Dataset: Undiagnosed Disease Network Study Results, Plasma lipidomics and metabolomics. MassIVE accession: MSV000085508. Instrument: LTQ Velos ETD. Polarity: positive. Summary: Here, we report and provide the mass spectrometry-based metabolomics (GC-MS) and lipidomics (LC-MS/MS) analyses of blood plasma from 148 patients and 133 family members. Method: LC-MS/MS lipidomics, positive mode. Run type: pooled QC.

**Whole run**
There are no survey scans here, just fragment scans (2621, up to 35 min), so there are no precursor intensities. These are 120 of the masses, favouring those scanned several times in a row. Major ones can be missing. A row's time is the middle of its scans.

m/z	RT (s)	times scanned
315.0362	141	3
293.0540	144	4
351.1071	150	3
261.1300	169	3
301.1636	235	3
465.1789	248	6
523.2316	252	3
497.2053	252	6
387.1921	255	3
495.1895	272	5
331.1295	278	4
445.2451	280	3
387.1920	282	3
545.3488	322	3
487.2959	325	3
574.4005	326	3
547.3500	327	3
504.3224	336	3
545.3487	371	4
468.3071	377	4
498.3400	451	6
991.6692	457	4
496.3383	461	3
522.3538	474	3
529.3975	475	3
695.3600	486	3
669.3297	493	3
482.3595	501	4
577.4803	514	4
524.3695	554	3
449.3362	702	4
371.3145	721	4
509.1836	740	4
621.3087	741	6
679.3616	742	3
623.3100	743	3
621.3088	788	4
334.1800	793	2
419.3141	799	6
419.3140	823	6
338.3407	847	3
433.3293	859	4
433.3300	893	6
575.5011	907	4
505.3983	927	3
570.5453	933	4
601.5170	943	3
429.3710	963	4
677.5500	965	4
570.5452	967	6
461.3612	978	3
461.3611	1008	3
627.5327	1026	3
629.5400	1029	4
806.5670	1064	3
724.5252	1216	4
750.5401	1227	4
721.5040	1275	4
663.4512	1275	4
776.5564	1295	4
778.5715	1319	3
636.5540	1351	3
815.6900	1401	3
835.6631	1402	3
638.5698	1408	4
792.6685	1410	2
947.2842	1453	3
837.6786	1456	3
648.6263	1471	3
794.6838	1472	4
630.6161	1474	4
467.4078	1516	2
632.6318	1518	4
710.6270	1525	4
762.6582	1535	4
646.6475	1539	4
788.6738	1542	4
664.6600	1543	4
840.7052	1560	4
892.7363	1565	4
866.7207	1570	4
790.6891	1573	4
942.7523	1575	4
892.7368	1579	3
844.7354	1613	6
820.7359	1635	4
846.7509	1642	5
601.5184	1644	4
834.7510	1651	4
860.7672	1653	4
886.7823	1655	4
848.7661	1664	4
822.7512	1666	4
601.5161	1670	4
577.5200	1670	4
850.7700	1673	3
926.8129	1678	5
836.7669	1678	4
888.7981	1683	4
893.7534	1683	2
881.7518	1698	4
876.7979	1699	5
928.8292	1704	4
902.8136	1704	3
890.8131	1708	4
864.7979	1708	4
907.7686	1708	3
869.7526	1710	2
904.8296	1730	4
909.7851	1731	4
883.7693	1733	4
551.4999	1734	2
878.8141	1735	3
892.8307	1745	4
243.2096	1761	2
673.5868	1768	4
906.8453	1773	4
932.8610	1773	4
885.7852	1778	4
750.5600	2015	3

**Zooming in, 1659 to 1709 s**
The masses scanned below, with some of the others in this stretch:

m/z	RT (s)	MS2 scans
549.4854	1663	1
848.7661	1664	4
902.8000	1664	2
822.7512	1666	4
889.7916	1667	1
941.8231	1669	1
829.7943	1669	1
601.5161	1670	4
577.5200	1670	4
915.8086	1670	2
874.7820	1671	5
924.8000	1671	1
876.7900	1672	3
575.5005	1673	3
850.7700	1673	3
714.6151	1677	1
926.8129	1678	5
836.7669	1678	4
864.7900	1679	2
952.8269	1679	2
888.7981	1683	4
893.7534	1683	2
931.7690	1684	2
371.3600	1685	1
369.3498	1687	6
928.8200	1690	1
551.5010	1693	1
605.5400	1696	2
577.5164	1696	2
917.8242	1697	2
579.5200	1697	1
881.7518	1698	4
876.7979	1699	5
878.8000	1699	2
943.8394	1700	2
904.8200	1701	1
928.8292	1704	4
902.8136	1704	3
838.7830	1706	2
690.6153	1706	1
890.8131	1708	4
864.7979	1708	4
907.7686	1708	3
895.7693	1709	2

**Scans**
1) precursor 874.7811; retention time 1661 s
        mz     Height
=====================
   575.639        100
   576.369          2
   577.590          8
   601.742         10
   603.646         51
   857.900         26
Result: Ion formula probably C55H104NO6+.

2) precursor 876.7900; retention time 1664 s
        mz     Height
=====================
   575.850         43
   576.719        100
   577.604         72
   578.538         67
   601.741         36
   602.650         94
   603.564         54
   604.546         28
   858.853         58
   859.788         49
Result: Ion formula probably C55H104NO6+. What was isolated is the M+2 isotope of that ion.

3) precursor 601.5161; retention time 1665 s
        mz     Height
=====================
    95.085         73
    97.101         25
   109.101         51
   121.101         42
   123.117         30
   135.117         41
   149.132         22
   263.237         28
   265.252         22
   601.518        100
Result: Likely formula C39H70O5 ([M+H-H2O]+, ion C39H69O4+). (p = 0.85).
Peaks:
95.085 C7H11+
97.101 C7H13+
109.101 C8H13+
121.101 C9H13+
123.117 C9H15+
135.117 C10H15+
149.132 C11H17+
263.237 C18H31O+
265.252 C18H33O+
601.518 C39H69O4+ (precursor)

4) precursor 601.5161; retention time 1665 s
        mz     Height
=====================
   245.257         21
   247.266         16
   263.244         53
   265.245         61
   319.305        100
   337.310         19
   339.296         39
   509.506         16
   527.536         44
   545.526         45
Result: Ion formula probably C39H69O4+. A better scan would help confirm this.

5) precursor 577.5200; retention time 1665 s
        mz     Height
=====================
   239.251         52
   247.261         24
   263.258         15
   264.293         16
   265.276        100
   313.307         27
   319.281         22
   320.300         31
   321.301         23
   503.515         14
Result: Composition C37H69O4+; not identified further. A better scan would help confirm this.

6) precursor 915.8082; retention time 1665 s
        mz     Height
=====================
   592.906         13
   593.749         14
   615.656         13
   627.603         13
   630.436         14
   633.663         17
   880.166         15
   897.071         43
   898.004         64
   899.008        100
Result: Ion formula probably C57H107N2O6+. This ion alone may not settle the call. Some main peaks are unassigned, so the spectrum may be mixed.

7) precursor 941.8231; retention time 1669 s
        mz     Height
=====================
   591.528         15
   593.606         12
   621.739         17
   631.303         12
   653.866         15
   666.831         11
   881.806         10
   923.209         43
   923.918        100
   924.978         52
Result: Ion formula probably C59H109N2O6+. This ion alone may not settle the call.

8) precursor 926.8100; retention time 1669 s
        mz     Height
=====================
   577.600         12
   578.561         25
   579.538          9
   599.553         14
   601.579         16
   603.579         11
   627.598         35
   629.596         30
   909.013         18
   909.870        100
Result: Composition C59H108NO6+; not identified further. A better scan would help confirm this.

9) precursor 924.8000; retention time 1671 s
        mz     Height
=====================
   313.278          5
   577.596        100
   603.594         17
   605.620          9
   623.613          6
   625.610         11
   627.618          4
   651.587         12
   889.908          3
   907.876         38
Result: Composition C59H106NO6+; not identified further. A better scan would help confirm this.

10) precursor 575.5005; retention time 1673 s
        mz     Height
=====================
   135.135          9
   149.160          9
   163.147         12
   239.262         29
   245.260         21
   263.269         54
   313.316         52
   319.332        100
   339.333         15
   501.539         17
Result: Composition C37H67O4+; not identified further. A better scan would help confirm this.

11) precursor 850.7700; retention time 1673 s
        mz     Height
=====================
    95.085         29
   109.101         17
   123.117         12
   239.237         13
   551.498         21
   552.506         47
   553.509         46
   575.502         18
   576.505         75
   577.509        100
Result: Ion formula probably C53H102NO6+. What was isolated is the M+2 isotope of that ion.

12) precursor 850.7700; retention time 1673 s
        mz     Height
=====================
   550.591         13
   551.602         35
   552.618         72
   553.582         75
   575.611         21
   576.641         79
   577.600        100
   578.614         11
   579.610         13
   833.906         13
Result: Ion formula probably C53H102NO6+. What was isolated is the M+2 isotope of that ion.

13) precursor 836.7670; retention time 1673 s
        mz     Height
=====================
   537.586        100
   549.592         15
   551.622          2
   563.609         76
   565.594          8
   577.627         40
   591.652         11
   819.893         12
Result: Composition C52H102NO6+; not identified further. A better scan would help confirm this.

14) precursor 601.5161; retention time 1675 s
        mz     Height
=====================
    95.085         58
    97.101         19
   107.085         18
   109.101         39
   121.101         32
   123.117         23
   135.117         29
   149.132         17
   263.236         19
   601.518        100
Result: Likely formula C39H70O5 ([M+H-H2O]+, ion C39H69O4+). (p = 0.85).
Peaks:
95.085 C7H11+
97.101 C7H13+
107.085 C8H11+
109.101 C8H13+
121.101 C9H13+
123.117 C9H15+
135.117 C10H15+
149.132 C11H17+
263.236 C18H31O+
601.518 C39H69O4+ (precursor)

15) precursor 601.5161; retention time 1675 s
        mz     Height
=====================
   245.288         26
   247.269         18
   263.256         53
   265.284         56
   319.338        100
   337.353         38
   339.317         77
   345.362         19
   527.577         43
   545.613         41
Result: Ion formula probably C39H69O4+. A better scan would help confirm this.

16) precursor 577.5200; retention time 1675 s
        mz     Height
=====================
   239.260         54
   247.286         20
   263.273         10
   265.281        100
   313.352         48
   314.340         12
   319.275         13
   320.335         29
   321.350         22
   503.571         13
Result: Composition C37H69O4+; not identified further. A better scan would help confirm this.

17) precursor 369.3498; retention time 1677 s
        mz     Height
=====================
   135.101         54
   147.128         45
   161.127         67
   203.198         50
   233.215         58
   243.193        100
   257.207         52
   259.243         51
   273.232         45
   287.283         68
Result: Composition C27H45+; not identified further. A better scan would help confirm this. Some main peaks are unassigned, so the spectrum may be mixed.

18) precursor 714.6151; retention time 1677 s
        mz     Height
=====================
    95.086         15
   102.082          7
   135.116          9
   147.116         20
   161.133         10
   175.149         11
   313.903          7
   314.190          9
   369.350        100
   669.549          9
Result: cholesteryl ester; CE 22:6; C49H76O2; [M+NH4]+. Double-bond position and branching are not determined.
Peaks:
95.086 C7H11+
135.116 C10H15+
147.116 C11H15+
314.190 C23H24N+
369.350 C27H45+

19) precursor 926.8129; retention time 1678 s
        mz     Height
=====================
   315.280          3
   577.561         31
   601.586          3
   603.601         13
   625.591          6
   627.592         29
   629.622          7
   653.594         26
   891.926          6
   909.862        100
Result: Ion formula probably C59H108NO6+. A better scan would help confirm this. Some main peaks are unassigned, so the spectrum may be mixed.

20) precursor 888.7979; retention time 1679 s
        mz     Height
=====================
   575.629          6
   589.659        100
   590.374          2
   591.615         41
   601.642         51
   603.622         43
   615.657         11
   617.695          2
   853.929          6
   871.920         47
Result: Ion formula probably C56H106NO6+. A better scan would help confirm this.

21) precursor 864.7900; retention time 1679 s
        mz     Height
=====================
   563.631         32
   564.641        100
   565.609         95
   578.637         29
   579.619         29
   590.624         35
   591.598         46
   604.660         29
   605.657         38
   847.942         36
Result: Composition C54H104NO6+; not identified further. What was isolated is the M+2 isotope of that ion.

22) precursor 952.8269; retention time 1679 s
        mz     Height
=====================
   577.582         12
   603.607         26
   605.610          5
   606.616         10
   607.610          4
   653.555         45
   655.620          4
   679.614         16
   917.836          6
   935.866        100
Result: Ion formula probably C61H110NO6+. Some main peaks are unassigned, so the spectrum may be mixed.

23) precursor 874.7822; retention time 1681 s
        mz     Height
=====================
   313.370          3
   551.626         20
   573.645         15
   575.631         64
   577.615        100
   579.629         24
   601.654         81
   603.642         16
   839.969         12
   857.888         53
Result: Ion formula probably C55H104NO6+.

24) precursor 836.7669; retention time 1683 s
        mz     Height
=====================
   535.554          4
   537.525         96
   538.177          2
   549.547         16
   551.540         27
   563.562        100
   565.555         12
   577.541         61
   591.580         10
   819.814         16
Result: Ion formula probably C52H102NO6+. (p = 0.85).
Peaks:
551.540 C36H71O3+
565.555 C37H73O3+

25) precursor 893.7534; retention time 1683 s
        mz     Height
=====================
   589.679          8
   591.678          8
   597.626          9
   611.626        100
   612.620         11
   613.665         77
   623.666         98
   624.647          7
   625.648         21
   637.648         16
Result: Composition C56H102NaO6+; not identified further. (p = 0.94). Likely class: Glycerolipids. A better scan would help confirm this.
Peaks:
591.678 C42H87+
612.620 C43H80O+•
613.665 C44H85+
623.666 C42H87O2+
625.648 C41H85O3+
637.648 C42H85O3+

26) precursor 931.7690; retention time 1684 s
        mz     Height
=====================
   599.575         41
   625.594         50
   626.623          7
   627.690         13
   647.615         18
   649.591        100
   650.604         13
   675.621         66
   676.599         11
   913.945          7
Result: Composition C59H104NaO6+; not identified further. A better scan would help confirm this.

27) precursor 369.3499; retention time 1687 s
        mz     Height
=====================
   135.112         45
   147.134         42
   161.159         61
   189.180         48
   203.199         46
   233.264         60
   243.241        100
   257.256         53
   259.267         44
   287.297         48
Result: Composition C27H45+; not identified further. A better scan would help confirm this. Some main peaks are unassigned, so the spectrum may be mixed.

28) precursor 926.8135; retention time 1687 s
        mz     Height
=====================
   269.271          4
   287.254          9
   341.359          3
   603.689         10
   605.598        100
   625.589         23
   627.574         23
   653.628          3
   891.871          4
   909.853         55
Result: Likely formula C59H104O6 ([M+NH4]+, ion C59H108NO6+). (p = 0.81).
Peaks:
605.598 C44H77+
625.589 C43H77O2+

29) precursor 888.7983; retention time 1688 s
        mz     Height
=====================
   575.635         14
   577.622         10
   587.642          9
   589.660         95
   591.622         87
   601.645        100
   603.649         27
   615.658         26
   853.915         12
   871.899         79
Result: Ion formula probably C56H106NO6+.

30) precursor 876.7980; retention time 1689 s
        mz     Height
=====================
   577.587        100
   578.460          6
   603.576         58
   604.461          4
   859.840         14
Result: Ion formula probably C55H106NO6+. A better scan would help confirm this.

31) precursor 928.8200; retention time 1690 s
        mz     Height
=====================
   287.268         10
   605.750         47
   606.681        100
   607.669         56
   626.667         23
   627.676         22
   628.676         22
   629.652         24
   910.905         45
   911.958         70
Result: Composition C59H108NO6+; not identified further. What was isolated is the M+2 isotope of that ion.

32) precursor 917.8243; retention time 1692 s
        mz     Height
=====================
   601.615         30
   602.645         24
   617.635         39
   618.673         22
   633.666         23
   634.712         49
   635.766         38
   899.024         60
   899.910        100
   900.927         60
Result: Ion formula probably C57H109N2O6+. A better scan would help confirm this.

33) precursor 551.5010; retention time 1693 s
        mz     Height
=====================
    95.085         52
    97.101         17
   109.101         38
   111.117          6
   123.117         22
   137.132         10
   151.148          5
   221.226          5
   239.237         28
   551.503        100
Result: Composition C35H67O4+; not identified further. (p = 1.00). Likely class: Glycerolipids.
Peaks:
95.085 C7H11+
97.101 C7H13+
109.101 C8H13+
111.117 C8H15+
123.117 C9H15+
137.132 C10H17+
151.148 C11H19+
221.226 C16H29+
239.237 C16H31O+
551.503 C35H67O4+ (precursor)

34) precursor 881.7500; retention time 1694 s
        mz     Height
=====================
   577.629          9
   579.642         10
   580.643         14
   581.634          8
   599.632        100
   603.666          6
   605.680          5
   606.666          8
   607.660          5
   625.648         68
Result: Composition C55H102NaO6+; not identified further. A better scan would help confirm this.

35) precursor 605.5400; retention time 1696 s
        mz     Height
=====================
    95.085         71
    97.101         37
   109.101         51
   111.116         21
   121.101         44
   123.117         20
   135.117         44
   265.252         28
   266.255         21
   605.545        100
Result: By mass alone: 135.117 C10H15+, 123.117 C9H15+, 121.101 C9H13+, 111.116 C8H15+, 109.101 C8H13+, 97.101 C7H13+, 95.085 C7H11+.

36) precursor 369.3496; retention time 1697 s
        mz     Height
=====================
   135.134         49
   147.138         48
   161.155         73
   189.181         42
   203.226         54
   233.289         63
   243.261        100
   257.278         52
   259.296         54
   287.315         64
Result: Composition C27H45+; not identified further. A better scan would help confirm this. Some main peaks are unassigned, so the spectrum may be mixed.

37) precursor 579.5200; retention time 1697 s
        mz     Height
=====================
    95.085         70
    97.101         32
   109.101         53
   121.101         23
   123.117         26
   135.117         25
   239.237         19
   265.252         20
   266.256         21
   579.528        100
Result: By mass alone: 135.117 C10H15+, 123.117 C9H15+, 121.101 C9H13+, 109.101 C8H13+, 97.101 C7H13+, 95.085 C7H11+.

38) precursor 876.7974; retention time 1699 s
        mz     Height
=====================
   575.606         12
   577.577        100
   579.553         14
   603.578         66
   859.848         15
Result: Composition C55H106NO6+; not identified further. A better scan would help confirm this.

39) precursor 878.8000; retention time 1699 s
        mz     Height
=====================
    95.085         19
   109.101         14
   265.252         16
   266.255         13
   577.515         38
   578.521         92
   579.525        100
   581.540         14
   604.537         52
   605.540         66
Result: By mass alone: 109.101 C8H13+, 95.085 C7H11+.

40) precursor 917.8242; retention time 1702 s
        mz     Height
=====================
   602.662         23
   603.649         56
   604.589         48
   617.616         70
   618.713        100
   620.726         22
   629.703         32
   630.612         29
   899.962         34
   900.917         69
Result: Ion formula probably C57H109N2O6+. This ion alone may not settle the call.

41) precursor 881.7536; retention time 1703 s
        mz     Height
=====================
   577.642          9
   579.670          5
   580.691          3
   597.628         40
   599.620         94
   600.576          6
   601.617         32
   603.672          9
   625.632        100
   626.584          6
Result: Composition C55H102NaO6+; not identified further. A better scan would help confirm this.

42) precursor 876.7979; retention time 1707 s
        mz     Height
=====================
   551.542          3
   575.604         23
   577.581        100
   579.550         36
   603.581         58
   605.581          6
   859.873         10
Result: Composition C55H106NO6+; not identified further. A better scan would help confirm this.

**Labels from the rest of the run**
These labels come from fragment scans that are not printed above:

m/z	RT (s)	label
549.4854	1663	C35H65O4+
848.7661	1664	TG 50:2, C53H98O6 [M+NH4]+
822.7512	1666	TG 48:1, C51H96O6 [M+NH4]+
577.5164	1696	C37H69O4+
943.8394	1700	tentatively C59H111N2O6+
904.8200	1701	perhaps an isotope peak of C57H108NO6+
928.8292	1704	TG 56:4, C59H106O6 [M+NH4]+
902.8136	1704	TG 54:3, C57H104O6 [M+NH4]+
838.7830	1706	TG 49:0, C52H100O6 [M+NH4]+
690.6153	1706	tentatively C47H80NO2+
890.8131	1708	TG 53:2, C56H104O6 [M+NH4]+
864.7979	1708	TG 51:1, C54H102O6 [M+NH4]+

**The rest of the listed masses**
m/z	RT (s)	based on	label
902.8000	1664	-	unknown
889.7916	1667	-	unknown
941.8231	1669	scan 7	tentatively C59H109N2O6+
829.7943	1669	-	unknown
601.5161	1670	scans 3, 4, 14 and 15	probably C39H70O5 [M+H-H2O]+
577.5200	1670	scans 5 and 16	probably C37H69O4+
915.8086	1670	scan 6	tentatively C57H107N2O6+ (the spectrum may be mixed)
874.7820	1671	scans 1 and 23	tentatively C55H104NO6+
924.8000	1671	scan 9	probably C59H106NO6+
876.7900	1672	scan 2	perhaps an isotope peak of C55H104NO6+
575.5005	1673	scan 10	probably C37H67O4+
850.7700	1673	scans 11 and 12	perhaps an isotope peak of C53H102NO6+
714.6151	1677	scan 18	CE 22:6, C49H76O2 [M+NH4]+
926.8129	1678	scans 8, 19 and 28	probably C59H104O6 [M+NH4]+
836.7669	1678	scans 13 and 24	probably C52H102NO6+
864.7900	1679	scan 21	perhaps an isotope peak of C54H104NO6+
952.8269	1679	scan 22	tentatively C61H110NO6+ (the spectrum may be mixed)
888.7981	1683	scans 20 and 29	tentatively C56H106NO6+
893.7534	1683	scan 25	probably C56H102NaO6+
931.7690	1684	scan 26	probably C59H104NaO6+
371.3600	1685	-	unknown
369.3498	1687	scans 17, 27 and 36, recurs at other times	probably C27H45+ (the spectrum may be mixed) (perhaps background, or a peak's tail)
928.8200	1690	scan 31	perhaps an isotope peak of C59H108NO6+
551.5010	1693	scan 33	C35H67O4+
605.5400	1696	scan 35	unknown
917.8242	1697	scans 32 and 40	tentatively C57H109N2O6+
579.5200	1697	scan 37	unknown
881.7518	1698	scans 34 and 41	probably C55H102NaO6+
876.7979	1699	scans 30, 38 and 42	tentatively C55H106NO6+
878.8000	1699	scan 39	unknown
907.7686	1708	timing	probably [M+Na]+ of the molecule that gives 902.8136 (TG 54:3)
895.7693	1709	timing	probably [M+Na]+ of the molecule that gives 890.8131 (TG 53:2)

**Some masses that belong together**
- At 1704 s, 2 masses probably come from one molecule, TG 54:3 (C57H104O6): 902.8136 [M+NH4]+ and 907.7686 [M+Na]+.
- At 1708 s, 2 masses probably come from one molecule, TG 53:2 (C56H104O6): 890.8131 [M+NH4]+ and 895.7693 [M+Na]+.